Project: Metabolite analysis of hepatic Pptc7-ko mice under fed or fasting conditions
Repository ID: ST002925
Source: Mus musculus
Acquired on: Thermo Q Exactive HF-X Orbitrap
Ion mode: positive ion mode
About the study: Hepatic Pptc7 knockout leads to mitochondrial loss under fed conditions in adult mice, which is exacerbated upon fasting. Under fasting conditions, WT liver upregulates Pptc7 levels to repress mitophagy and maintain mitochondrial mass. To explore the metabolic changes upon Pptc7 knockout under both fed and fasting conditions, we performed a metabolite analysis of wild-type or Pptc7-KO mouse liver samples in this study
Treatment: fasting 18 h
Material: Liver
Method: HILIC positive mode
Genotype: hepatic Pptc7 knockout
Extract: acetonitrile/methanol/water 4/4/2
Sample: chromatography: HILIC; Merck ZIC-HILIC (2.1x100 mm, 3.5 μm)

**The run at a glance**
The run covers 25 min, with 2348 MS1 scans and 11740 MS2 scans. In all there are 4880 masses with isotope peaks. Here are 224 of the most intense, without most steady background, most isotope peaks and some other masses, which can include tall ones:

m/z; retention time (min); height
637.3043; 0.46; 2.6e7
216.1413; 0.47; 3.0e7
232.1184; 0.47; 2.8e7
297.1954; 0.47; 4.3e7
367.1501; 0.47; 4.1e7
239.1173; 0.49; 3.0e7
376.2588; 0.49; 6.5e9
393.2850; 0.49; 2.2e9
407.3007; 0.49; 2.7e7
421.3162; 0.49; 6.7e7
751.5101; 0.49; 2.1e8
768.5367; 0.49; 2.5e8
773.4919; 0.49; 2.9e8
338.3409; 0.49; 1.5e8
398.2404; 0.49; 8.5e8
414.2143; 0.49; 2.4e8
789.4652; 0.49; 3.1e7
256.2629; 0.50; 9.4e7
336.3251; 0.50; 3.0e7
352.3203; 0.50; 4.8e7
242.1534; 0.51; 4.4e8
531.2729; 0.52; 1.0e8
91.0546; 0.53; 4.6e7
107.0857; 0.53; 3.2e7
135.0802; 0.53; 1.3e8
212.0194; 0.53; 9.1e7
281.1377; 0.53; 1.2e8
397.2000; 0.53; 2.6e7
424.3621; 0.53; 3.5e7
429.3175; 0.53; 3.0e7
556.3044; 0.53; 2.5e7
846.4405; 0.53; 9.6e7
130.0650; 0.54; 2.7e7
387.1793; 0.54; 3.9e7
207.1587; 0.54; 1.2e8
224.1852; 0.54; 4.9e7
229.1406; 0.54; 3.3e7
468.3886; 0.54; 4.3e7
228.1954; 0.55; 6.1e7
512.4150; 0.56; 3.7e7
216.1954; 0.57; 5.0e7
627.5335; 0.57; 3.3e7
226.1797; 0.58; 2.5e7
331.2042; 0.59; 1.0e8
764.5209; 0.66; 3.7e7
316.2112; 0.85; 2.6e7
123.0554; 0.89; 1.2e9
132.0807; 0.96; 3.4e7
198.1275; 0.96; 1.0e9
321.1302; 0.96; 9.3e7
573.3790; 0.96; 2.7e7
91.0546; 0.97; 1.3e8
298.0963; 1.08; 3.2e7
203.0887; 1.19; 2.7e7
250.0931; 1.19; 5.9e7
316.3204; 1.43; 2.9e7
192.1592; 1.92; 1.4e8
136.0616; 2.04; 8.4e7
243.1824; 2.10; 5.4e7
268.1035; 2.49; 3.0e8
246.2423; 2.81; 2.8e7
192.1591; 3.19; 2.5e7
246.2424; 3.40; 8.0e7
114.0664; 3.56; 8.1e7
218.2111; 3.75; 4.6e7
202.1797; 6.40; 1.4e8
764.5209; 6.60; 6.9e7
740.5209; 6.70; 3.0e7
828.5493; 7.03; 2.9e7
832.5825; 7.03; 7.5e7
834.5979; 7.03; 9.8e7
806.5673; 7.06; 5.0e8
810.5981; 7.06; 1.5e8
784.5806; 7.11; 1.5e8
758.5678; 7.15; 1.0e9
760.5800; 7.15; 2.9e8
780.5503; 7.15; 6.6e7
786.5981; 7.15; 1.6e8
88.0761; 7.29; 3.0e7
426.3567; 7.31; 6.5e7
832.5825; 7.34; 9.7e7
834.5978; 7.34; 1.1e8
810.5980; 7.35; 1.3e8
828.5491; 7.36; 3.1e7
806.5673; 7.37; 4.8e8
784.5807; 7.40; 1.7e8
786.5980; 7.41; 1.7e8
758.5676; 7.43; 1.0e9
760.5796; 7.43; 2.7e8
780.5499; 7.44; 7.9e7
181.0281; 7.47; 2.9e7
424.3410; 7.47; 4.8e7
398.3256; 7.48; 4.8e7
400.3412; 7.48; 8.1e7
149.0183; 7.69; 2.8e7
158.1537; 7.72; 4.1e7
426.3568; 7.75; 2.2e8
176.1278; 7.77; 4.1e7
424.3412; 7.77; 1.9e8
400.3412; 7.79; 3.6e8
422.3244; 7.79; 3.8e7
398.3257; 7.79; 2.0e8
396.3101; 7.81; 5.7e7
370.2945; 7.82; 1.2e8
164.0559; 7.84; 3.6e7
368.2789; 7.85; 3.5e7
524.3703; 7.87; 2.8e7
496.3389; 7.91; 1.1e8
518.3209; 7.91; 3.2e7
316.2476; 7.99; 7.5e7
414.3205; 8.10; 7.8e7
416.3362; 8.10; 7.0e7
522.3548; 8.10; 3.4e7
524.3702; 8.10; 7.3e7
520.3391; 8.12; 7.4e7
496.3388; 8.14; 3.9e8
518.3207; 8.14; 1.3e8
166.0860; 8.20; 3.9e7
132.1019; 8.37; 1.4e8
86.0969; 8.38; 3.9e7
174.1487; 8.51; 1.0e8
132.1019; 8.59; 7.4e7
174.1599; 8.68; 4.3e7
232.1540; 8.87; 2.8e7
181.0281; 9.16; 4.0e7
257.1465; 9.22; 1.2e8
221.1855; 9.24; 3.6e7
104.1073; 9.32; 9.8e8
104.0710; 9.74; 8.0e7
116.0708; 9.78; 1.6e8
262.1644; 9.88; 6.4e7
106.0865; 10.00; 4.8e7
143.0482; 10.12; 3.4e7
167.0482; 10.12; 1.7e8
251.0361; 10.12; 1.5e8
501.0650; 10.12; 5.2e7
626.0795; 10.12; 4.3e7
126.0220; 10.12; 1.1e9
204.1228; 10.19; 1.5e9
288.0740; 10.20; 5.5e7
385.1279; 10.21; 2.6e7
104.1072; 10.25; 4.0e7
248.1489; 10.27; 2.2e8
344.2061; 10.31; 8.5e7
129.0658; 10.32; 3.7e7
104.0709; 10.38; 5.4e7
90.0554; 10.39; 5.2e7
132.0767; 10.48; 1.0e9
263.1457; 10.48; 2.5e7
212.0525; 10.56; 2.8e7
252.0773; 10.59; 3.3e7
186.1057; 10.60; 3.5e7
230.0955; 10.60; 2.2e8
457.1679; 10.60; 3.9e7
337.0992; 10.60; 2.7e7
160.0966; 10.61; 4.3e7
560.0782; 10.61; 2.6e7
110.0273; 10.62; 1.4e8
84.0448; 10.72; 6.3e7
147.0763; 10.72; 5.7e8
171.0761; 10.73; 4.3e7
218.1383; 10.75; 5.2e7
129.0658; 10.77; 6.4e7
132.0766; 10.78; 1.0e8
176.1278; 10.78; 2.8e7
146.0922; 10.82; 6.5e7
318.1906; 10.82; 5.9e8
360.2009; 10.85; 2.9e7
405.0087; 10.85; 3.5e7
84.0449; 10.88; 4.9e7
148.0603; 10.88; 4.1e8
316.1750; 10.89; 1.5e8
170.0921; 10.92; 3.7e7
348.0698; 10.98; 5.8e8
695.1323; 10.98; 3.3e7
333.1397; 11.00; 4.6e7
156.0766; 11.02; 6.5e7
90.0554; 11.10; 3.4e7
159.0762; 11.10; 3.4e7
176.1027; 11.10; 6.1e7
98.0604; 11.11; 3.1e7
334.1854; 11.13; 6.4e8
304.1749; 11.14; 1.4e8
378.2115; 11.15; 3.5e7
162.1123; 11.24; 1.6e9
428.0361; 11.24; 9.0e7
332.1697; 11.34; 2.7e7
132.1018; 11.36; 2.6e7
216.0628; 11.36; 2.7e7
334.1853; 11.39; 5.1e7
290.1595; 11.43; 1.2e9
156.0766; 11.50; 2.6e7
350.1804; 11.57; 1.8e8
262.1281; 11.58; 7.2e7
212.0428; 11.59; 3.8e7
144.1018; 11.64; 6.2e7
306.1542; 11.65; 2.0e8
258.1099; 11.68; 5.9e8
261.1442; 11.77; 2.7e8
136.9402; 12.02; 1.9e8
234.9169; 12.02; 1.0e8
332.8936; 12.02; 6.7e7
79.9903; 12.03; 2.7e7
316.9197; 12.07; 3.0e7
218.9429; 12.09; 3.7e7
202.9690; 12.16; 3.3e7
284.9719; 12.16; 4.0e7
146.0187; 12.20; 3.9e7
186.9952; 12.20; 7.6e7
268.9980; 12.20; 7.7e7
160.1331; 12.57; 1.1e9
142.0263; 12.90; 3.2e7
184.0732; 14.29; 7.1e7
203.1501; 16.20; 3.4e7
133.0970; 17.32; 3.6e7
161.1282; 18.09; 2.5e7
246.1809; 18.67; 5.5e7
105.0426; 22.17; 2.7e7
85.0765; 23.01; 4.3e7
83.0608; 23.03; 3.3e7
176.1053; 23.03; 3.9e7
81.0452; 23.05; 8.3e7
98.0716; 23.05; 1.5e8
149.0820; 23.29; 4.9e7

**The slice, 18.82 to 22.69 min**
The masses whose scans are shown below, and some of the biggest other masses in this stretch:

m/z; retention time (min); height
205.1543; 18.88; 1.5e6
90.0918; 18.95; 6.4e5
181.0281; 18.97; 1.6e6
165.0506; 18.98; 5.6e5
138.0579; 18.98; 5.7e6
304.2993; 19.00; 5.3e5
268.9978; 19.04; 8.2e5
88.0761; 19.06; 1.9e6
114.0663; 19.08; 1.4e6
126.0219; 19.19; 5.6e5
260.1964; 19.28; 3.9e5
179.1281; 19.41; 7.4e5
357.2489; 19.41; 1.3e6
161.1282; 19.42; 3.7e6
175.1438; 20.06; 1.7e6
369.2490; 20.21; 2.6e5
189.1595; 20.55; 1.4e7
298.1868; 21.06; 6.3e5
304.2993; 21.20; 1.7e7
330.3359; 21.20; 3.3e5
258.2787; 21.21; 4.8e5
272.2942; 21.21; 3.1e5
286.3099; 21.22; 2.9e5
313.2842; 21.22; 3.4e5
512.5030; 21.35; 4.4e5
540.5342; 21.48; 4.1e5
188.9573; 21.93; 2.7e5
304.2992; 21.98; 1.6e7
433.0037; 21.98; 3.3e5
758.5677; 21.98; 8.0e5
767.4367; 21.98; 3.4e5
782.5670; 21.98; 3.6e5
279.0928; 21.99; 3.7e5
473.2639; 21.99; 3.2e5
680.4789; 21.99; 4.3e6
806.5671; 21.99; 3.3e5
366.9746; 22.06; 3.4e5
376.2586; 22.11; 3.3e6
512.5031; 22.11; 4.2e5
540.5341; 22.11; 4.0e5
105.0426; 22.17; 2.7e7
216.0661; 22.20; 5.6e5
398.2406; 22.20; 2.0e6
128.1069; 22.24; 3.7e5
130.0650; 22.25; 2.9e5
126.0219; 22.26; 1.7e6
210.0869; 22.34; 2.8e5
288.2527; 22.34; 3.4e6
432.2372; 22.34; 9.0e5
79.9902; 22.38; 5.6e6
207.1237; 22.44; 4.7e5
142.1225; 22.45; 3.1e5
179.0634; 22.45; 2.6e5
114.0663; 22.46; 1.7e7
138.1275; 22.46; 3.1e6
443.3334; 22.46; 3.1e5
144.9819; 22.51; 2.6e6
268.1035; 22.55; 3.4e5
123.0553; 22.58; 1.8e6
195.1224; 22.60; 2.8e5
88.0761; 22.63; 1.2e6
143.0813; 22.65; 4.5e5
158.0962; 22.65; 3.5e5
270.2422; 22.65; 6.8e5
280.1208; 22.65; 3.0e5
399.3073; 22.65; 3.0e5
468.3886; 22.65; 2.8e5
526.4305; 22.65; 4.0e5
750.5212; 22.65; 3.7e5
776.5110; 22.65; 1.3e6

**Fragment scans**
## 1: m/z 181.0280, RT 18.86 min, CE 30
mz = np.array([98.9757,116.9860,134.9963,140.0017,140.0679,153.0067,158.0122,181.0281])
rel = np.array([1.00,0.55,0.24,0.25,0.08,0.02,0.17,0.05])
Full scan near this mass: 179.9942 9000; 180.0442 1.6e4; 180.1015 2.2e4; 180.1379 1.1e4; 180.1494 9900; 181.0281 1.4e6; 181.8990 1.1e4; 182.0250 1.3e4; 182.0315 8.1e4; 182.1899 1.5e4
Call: Reads as calcium adduct ion (CaC6H9N2O2+). Confidence 0.89.

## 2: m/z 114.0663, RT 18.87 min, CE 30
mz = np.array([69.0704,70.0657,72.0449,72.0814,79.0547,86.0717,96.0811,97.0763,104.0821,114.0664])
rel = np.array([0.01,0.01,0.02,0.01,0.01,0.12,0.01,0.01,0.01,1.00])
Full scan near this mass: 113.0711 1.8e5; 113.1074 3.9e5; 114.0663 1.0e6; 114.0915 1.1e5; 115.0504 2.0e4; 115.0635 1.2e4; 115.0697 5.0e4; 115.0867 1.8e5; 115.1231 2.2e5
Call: [M+H]+ of C4H7N3O; a weak lead is Creatinine, CN1CC(=O)NC1=N or something close to it. Confidence 0.54. Likely class: Carboxylic acids and derivatives.
Peak formulas, by exact mass: 114.0664 C4H8N3O+ (precursor); 86.0717 C3H8N3+; 72.0449 C3H6NO+
Chance of each structure: Creatinine, CN1CC(=O)NC1=N as [M+H]+: 0.38; Creatine, CN(CC(=O)O)C(=N)N as [M+H-H2O]+: 0.07; not listed: 0.55

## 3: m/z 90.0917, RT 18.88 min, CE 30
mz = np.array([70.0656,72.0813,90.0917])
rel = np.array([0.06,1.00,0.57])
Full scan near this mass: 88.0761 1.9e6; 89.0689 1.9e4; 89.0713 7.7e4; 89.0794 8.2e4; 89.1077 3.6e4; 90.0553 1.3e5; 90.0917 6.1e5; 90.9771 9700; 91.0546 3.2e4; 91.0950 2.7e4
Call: Neutral losses: H2O to 72.0813. Low-mass fragments fit 72.0813 C4H10N+. No formula scored well. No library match.

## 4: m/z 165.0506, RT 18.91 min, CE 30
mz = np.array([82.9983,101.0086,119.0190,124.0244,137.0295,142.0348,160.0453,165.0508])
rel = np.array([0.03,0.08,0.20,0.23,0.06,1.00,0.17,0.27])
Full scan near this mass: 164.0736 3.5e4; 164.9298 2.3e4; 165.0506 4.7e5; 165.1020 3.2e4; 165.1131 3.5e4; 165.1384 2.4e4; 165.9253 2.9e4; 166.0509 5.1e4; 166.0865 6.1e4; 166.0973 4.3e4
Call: Reads as magnesium adduct ion (MgC6H9N2O2+). Confidence 0.94.

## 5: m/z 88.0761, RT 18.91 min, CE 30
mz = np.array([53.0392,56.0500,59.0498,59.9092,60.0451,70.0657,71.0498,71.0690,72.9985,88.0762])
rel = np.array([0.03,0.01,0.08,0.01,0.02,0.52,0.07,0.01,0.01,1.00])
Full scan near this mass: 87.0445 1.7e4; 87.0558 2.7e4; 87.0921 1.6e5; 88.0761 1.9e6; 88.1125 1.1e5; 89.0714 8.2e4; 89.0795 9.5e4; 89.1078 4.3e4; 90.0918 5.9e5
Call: Likely formula C4H9NO ([M+H]+, ion C4H10NO+). Confidence 0.87.
Peak formulas, by exact mass: 88.0762 C4H10NO+ (precursor); 71.0498 C4H7O+; 70.0657 C4H8N+; 59.0498 C3H7O+; 53.0392 C4H5+
Chance of each structure for C4H9NO [M+H]+: 3-aminobut-3-en-2-ol, C=C(N)C(C)O: 0.12; 1-aminobut-3-en-1-ol, C=CCC(N)O: 0.04; 2-methylazetidin-2-ol, CC1(O)CCN1: 0.04; not listed: 0.80

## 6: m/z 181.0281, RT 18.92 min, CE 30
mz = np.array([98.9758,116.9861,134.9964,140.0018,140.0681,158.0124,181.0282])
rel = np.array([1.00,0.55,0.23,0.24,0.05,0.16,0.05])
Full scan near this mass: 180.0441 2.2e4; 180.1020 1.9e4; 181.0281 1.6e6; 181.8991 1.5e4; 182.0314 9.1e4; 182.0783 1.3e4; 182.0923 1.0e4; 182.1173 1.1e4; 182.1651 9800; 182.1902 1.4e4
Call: Reads as calcium adduct ion (CaC6H9N2O2+). Confidence 0.89.

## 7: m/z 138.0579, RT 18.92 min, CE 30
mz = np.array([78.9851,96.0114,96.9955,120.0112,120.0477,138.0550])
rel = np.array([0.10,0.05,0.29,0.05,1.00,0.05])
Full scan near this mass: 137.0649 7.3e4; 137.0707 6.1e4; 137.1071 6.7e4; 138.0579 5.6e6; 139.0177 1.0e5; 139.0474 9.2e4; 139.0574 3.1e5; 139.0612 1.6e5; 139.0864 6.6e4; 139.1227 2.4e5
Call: Neutral losses: H2O to 120.0477, C3H9N to 78.9851. Tentative formulas, best first: C4H12NO2S+ 0.82. The first would be C4H11NO2S as [M+H]+. Under C4H12NO2S+: peaks explained: 120.0477 C4H10NOS+, 96.0114 CH6NO2S+, 78.9851 CH3O2S+. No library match.

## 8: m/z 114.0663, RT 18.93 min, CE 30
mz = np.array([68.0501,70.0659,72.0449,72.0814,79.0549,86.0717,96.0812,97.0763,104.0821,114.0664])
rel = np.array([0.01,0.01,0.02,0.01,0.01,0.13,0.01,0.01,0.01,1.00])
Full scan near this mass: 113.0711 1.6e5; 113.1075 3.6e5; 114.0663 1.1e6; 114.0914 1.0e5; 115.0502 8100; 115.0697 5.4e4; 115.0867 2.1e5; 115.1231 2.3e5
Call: [M+H]+ of C4H7N3O; a weak lead is Creatinine, CN1CC(=O)NC1=N or something close to it. Confidence 0.54. Likely class: Carboxylic acids and derivatives.
Peak formulas, by exact mass: 114.0664 C4H8N3O+ (precursor); 86.0717 C3H8N3+; 72.0449 C3H6NO+
Chance of each structure: Creatinine, CN1CC(=O)NC1=N as [M+H]+: 0.38; Creatine, CN(CC(=O)O)C(=N)N as [M+H-H2O]+: 0.07; not listed: 0.55

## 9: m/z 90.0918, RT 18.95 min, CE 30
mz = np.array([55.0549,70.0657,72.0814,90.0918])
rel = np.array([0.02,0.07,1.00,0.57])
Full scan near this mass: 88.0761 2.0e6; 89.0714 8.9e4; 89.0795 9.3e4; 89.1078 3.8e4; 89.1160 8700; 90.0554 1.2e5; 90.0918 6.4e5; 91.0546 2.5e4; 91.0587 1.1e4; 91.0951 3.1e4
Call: Likely formula C4H11NO ([M+H]+, ion C4H12NO+). Confidence 0.82.
Peak formulas, by exact mass: 90.0918 C4H12NO+ (precursor); 72.0814 C4H10N+
Chance of each structure for C4H11NO [M+H]+: Dimethylethanolamine, CN(C)CCO: 0.48; 2-(ethylamino)ethanol, CCNCCO: 0.04; not listed: 0.48

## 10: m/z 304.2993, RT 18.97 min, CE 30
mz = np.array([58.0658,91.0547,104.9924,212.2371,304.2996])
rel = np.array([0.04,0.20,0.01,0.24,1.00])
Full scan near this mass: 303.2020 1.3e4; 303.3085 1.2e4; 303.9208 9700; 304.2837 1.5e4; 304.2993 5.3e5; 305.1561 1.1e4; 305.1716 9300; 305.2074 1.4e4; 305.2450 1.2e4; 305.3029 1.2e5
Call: [M]+ of C21H38N; a weak lead is Benzododecinium, CCCCCCCCCCCC[N+](C)(C)Cc1ccccc1 or something close to it. Confidence 0.52. Likely class: Benzene and substituted derivatives.
Peak formulas, by exact mass: 304.2996 C21H38N+ (precursor); 212.2371 C14H30N+; 91.0547 C7H7+; 58.0658 C3H8N+

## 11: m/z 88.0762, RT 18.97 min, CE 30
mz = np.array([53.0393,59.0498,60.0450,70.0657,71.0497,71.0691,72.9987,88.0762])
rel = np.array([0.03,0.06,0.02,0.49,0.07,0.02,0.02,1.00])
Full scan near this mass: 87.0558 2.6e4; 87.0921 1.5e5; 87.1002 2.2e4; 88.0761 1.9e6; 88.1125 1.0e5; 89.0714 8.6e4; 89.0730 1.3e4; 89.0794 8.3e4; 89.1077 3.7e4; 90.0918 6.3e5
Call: Likely formula C4H9NO ([M+H]+, ion C4H10NO+). Confidence 0.87.
Peak formulas, by exact mass: 88.0762 C4H10NO+ (precursor); 71.0497 C4H7O+; 70.0657 C4H8N+; 60.0450 C2H6NO+; 59.0498 C3H7O+; 53.0393 C4H5+
Chance of each structure for C4H9NO [M+H]+: 3-aminobut-3-en-2-ol, C=C(N)C(C)O: 0.12; 1-aminobut-3-en-1-ol, C=CCC(N)O: 0.04; 2-methylazetidin-2-ol, CC1(O)CCN1: 0.04; not listed: 0.80

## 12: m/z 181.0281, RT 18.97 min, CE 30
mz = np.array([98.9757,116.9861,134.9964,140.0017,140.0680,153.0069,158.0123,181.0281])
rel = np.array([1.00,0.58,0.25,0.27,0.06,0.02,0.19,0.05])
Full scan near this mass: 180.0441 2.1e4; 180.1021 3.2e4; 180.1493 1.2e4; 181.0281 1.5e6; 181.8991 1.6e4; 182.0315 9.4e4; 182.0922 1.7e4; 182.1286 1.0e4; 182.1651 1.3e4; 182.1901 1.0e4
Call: Reads as calcium adduct ion (CaC6H9N2O2+). Confidence 0.89.

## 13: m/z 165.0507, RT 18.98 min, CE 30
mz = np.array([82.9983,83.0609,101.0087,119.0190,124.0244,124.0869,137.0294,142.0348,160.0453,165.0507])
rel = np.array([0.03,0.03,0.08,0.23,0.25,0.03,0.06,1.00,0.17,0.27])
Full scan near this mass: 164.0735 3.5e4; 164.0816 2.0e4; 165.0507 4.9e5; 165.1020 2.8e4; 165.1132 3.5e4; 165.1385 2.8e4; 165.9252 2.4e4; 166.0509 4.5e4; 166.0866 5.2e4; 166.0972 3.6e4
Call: Reads as magnesium adduct ion (MgC6H9N2O2+). Confidence 0.94.

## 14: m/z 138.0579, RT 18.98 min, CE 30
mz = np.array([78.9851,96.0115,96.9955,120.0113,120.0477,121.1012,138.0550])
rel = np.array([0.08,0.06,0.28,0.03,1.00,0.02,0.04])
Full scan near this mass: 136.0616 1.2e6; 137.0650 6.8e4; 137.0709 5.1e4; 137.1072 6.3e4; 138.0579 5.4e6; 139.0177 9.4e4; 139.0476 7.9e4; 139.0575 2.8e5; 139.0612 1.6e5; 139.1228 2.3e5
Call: Neutral losses: H2O to 120.0477. Tentative formulas, best first: C4H12NO2S+ 0.81. The first would be C4H11NO2S as [M+H]+. Under C4H12NO2S+: fragments: 120.0477 C4H10NOS+, 96.0115 CH6NO2S+, 78.9851 CH3O2S+. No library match.

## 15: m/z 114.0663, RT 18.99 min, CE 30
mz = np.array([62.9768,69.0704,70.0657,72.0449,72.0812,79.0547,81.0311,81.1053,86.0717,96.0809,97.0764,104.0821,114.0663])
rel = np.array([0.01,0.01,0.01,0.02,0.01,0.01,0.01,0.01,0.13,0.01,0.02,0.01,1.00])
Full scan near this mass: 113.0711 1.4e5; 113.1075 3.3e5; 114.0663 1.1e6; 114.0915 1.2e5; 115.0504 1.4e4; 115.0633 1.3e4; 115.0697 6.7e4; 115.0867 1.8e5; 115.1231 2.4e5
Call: [M+H]+ of C4H7N3O; a weak lead is Creatinine, CN1CC(=O)NC1=N or something close to it. Confidence 0.54. Likely class: Carboxylic acids and derivatives.
Peak formulas, by exact mass: 114.0663 C4H8N3O+ (precursor); 86.0717 C3H8N3+; 72.0449 C3H6NO+
Chance of each structure: Creatinine, CN1CC(=O)NC1=N as [M+H]+: 0.38; Creatine, CN(CC(=O)O)C(=N)N as [M+H-H2O]+: 0.07; not listed: 0.55

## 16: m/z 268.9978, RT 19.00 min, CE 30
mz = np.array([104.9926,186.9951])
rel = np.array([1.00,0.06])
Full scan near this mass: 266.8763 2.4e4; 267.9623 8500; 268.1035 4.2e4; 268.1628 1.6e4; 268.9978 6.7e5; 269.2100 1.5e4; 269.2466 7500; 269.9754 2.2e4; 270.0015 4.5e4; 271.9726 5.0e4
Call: Reads as salt cluster ion (C6H9O6Na4+). Confidence 0.97.

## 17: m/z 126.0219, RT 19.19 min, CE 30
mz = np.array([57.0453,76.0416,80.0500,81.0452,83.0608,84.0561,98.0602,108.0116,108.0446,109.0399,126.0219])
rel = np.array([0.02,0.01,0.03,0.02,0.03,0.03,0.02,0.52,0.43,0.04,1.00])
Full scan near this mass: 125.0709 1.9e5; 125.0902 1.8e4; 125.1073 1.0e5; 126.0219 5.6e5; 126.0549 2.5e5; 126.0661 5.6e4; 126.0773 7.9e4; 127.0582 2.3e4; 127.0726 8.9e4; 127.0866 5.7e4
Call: [M+H]+ of C2H7NO3S; best candidate, uncertain: Taurine, NCCS(=O)(=O)O. Confidence 0.59. Likely class: Organic sulfonic acids and derivatives.
Peak formulas, by exact mass: 126.0219 C2H8NO3S+ (precursor); 108.0116 C2H6NO2S+
Chance of each structure for C2H7NO3S [M+H]+: Taurine, NCCS(=O)(=O)O: 0.59; not listed: 0.41

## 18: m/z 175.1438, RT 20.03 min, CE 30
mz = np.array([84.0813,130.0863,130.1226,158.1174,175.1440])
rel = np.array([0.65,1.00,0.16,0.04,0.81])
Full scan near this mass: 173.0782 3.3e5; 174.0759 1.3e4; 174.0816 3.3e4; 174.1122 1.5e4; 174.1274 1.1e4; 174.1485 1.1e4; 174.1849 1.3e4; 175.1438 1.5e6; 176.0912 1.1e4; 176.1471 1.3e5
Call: Likely formula C8H18N2O2 ([M+H]+, ion C8H19N2O2+). Confidence 0.81. Likely class: Carboxylic acids and derivatives.
Peak formulas, by exact mass: 175.1440 C8H19N2O2+ (precursor); 130.1226 C7H16NO+; 130.0863 C6H12NO2+; 84.0813 C5H10N+
Chance of each structure for C8H18N2O2 [M+H]+: N6,N6-Dimethyllysine, CN(C)CCCCC(N)C(=O)O: 0.38; 2-amino-6-(ethylamino)hexanoic acid, CCNCCCCC(N)C(=O)O: 0.05; not listed: 0.57

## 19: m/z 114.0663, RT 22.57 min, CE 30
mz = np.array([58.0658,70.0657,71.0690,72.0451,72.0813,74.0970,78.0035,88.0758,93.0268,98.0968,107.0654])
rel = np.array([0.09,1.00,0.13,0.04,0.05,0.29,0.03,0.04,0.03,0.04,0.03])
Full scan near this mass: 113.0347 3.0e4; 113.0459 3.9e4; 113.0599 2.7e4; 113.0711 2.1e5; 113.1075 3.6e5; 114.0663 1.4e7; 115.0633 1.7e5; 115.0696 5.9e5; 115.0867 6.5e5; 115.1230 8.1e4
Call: Ion formula C4H8N3O+; adduct and structure open. This scan alone may not settle the call.

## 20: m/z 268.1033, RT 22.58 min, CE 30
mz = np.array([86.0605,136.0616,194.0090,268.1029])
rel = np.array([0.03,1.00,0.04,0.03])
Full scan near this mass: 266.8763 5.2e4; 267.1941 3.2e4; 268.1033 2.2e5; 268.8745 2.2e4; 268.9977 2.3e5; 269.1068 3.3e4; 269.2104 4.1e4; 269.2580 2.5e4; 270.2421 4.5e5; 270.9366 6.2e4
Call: [M+H]+ of C10H13N5O4; best candidate, uncertain: Adenosine, Nc1ncnc2c1ncn2C1OC(CO)C(O)C1O. Confidence 0.64. Likely class: Purine nucleosides.
Peak formulas, by exact mass: 268.1029 C10H14N5O4+ (precursor); 136.0616 C5H6N5+
Chance of each structure for C10H13N5O4 [M+H]+: Adenosine, Nc1ncnc2c1ncn2C1OC(CO)C(O)C1O: 0.64; not listed: 0.36

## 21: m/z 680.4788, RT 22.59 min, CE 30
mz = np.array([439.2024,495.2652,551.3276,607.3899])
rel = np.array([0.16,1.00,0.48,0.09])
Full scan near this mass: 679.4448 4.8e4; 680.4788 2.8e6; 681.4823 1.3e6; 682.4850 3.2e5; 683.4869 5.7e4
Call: [M+NH4]+ of C42H63O4P; a weak lead is Tris(2,4-di-tert-butylphenyl)phosphate, CC(C)(C)c1ccc(OP(=O)(Oc2ccc(C(C)(C)C)cc2C(C)(C)C)Oc2ccc(C(C)(C)C)cc2C(C)(C)C)c(C(C)(C)C)c1 or something close to it. Confidence 0.63. Likely class: Organic phosphoric acids and derivatives.
Peak formulas, by exact mass: 607.3899 C38H56O4P+; 551.3276 C34H48O4P+; 495.2652 C30H40O4P+; 439.2024 C26H32O4P+
Chance of each structure for C42H63O4P [M+NH4]+: Tris(2,4-di-tert-butylphenyl)phosphate, CC(C)(C)c1ccc(OP(=O)(Oc2ccc(C(C)(C)C)cc2C(C)(C)C)Oc2ccc(C(C)(C)C)cc2C(C)(C)C)c(C(C)(C)C)c1: 0.32; not listed: 0.68

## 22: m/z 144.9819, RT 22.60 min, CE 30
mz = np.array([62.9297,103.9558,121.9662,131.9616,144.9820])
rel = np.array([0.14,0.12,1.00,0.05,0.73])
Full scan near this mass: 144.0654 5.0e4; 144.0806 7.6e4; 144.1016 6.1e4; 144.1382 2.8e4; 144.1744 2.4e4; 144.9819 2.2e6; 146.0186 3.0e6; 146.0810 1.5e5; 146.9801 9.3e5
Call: Reads as inorganic or metal-containing ion. Confidence 0.80.

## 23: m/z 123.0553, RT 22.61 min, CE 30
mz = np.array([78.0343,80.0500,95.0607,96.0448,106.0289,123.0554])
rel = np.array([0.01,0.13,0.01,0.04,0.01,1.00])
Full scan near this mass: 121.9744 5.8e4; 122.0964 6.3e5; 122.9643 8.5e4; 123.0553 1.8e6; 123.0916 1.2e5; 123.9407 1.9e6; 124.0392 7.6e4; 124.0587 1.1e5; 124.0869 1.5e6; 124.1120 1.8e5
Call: [M+H]+ of C6H6N2O, probably Nicotinamide, NC(=O)c1cccnc1. Confidence 0.73. Likely class: Pyridines and derivatives.
Peak formulas, by exact mass: 123.0554 C6H7N2O+ (precursor); 106.0289 C6H4NO+; 96.0448 C5H6NO+; 95.0607 C5H7N2+; 80.0500 C5H6N+; 78.0343 C5H4N+
Chance of each structure for C6H6N2O [M+H]+: Nicotinamide, NC(=O)c1cccnc1: 0.73; not listed: 0.27

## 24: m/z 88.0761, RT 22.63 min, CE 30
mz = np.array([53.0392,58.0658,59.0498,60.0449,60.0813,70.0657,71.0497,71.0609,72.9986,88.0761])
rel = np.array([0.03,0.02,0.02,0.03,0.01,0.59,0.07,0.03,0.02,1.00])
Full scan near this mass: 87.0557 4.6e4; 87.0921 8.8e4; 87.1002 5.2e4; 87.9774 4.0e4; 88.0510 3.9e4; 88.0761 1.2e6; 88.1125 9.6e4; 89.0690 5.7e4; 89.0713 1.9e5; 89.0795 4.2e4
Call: Likely formula C4H9NO ([M+H]+, ion C4H10NO+). Confidence 0.80.
Peak formulas, by exact mass: 88.0761 C4H10NO+ (precursor); 71.0497 C4H7O+; 70.0657 C4H8N+; 60.0449 C2H6NO+; 53.0392 C4H5+
Chance of each structure for C4H9NO [M+H]+: 2-methylazetidin-2-ol, CC1(O)CCN1: 0.04; 3-aminobut-3-en-2-ol, C=C(N)C(C)O: 0.04; 1-imino-2-methylpropan-2-ol, CC(C)(O)C=N: 0.03; not listed: 0.89

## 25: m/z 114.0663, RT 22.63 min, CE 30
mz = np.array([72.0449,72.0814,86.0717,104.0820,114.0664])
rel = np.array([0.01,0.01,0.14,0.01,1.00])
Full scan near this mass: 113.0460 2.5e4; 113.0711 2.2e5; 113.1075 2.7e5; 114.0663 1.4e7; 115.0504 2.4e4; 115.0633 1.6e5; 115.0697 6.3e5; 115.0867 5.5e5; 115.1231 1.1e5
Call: [M+H]+ of C4H7N3O; probably Creatinine, CN1CC(=O)NC1=N or a near isomer. Confidence 0.71.
Peak formulas, by exact mass: 114.0664 C4H8N3O+ (precursor); 86.0717 C3H8N3+; 72.0449 C3H6NO+
Chance of each structure: Creatinine, CN1CC(=O)NC1=N as [M+H]+: 0.36; Creatine, CN(CC(=O)O)C(=N)N as [M+H-H2O]+: 0.05; not listed: 0.59

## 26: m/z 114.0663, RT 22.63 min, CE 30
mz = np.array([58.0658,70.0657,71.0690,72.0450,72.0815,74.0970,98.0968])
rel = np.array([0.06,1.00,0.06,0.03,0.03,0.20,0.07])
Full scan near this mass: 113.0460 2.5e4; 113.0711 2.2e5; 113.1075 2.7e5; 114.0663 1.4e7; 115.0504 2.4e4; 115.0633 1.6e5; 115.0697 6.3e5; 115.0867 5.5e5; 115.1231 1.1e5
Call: Ion formula C4H8N3O+; adduct and structure open. This scan alone may not settle the call.

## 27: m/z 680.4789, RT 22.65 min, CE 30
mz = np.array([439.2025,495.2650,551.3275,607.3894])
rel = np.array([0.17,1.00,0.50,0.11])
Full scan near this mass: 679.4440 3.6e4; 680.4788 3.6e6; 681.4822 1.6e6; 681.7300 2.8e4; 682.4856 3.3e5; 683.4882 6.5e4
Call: [M+NH4]+ of C42H63O4P; a weak lead is Tris(2,4-di-tert-butylphenyl)phosphate, CC(C)(C)c1ccc(OP(=O)(Oc2ccc(C(C)(C)C)cc2C(C)(C)C)Oc2ccc(C(C)(C)C)cc2C(C)(C)C)c(C(C)(C)C)c1 or something close to it. Confidence 0.63. Likely class: Organic phosphoric acids and derivatives.
Peak formulas, by exact mass: 551.3275 C34H48O4P+; 495.2650 C30H40O4P+; 439.2025 C26H32O4P+
Chance of each structure for C42H63O4P [M+NH4]+: Tris(2,4-di-tert-butylphenyl)phosphate, CC(C)(C)c1ccc(OP(=O)(Oc2ccc(C(C)(C)C)cc2C(C)(C)C)Oc2ccc(C(C)(C)C)cc2C(C)(C)C)c(C(C)(C)C)c1: 0.32; not listed: 0.68

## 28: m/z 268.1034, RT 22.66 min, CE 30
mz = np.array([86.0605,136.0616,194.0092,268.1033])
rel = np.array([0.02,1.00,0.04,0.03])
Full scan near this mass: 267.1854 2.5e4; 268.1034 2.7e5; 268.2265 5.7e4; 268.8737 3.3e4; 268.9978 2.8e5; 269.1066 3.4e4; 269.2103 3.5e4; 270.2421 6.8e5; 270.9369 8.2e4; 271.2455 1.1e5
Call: [M+H]+ of C10H13N5O4; best candidate, uncertain: Adenosine, Nc1ncnc2c1ncn2C1OC(CO)C(O)C1O. Confidence 0.64. Likely class: Purine nucleosides.
Peak formulas, by exact mass: 268.1033 C10H14N5O4+ (precursor); 136.0616 C5H6N5+
Chance of each structure for C10H13N5O4 [M+H]+: Adenosine, Nc1ncnc2c1ncn2C1OC(CO)C(O)C1O: 0.64; not listed: 0.36

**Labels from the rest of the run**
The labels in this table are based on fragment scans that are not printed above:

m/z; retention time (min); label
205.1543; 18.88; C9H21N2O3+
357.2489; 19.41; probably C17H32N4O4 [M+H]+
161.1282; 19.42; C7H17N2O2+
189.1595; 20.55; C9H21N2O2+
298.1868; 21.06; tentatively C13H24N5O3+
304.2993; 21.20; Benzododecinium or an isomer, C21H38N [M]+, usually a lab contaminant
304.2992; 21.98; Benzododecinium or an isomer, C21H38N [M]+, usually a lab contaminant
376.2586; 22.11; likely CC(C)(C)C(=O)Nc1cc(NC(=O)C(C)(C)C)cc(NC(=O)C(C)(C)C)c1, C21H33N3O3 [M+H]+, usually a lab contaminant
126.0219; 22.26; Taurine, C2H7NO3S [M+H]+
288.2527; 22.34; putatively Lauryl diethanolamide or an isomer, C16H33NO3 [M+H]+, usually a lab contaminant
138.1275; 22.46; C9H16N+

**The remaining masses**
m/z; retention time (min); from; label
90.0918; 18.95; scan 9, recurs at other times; probably C4H11NO [M+H]+ (perhaps background, or a peak's tail)
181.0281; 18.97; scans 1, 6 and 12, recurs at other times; probably a calcium adduct ion (perhaps background, or a peak's tail)
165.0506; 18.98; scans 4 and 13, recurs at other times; probably a magnesium adduct ion (perhaps background, or a peak's tail)
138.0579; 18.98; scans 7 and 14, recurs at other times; unlabelled (perhaps background, or a peak's tail)
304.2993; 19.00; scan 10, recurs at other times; tentatively Benzododecinium or an isomer, C21H38N [M]+, usually a lab contaminant (perhaps background, or a peak's tail)
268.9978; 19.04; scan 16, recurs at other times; probably a salt cluster ion (perhaps background, or a peak's tail)
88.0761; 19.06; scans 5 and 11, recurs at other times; probably C4H9NO [M+H]+ (perhaps background, or a peak's tail)
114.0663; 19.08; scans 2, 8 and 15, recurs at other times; tentatively Creatinine or an isomer, C4H7N3O [M+H]+ (perhaps background, or a peak's tail)
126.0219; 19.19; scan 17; tentatively Taurine, C2H7NO3S [M+H]+
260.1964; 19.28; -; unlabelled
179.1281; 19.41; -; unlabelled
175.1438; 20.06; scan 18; probably C8H18N2O2 [M+H]+
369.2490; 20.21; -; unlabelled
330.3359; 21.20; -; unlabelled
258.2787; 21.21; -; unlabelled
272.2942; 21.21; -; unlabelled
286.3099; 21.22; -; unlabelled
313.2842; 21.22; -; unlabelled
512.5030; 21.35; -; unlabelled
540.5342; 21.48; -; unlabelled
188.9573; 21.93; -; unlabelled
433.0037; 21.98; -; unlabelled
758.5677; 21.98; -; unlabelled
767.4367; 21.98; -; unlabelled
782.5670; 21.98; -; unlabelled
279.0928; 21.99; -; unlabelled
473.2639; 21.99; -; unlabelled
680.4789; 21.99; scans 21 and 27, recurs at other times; tentatively Tris(2,4-di-tert-butylphenyl)phosphate or an isomer, C42H63O4P [M+NH4]+, usually a lab contaminant (perhaps background, or a peak's tail)
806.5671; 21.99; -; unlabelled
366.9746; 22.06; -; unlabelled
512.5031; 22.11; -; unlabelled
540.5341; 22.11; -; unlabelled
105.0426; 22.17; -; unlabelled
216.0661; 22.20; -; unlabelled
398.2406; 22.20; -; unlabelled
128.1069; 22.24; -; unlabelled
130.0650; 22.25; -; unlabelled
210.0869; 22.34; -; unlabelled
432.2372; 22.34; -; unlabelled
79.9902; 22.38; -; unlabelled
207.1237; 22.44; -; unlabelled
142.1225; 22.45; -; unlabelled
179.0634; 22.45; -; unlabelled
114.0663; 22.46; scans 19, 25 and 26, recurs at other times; likely Creatinine or an isomer, C4H7N3O [M+H]+ (perhaps background, or a peak's tail)
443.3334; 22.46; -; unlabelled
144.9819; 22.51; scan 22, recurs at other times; probably an inorganic or metal-containing ion (perhaps background, or a peak's tail)
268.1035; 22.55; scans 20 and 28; tentatively Adenosine, C10H13N5O4 [M+H]+
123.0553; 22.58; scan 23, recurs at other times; likely Nicotinamide, C6H6N2O [M+H]+ (perhaps background, or a peak's tail)
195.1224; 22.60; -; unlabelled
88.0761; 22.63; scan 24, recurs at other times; probably C4H9NO [M+H]+ (perhaps background, or a peak's tail)
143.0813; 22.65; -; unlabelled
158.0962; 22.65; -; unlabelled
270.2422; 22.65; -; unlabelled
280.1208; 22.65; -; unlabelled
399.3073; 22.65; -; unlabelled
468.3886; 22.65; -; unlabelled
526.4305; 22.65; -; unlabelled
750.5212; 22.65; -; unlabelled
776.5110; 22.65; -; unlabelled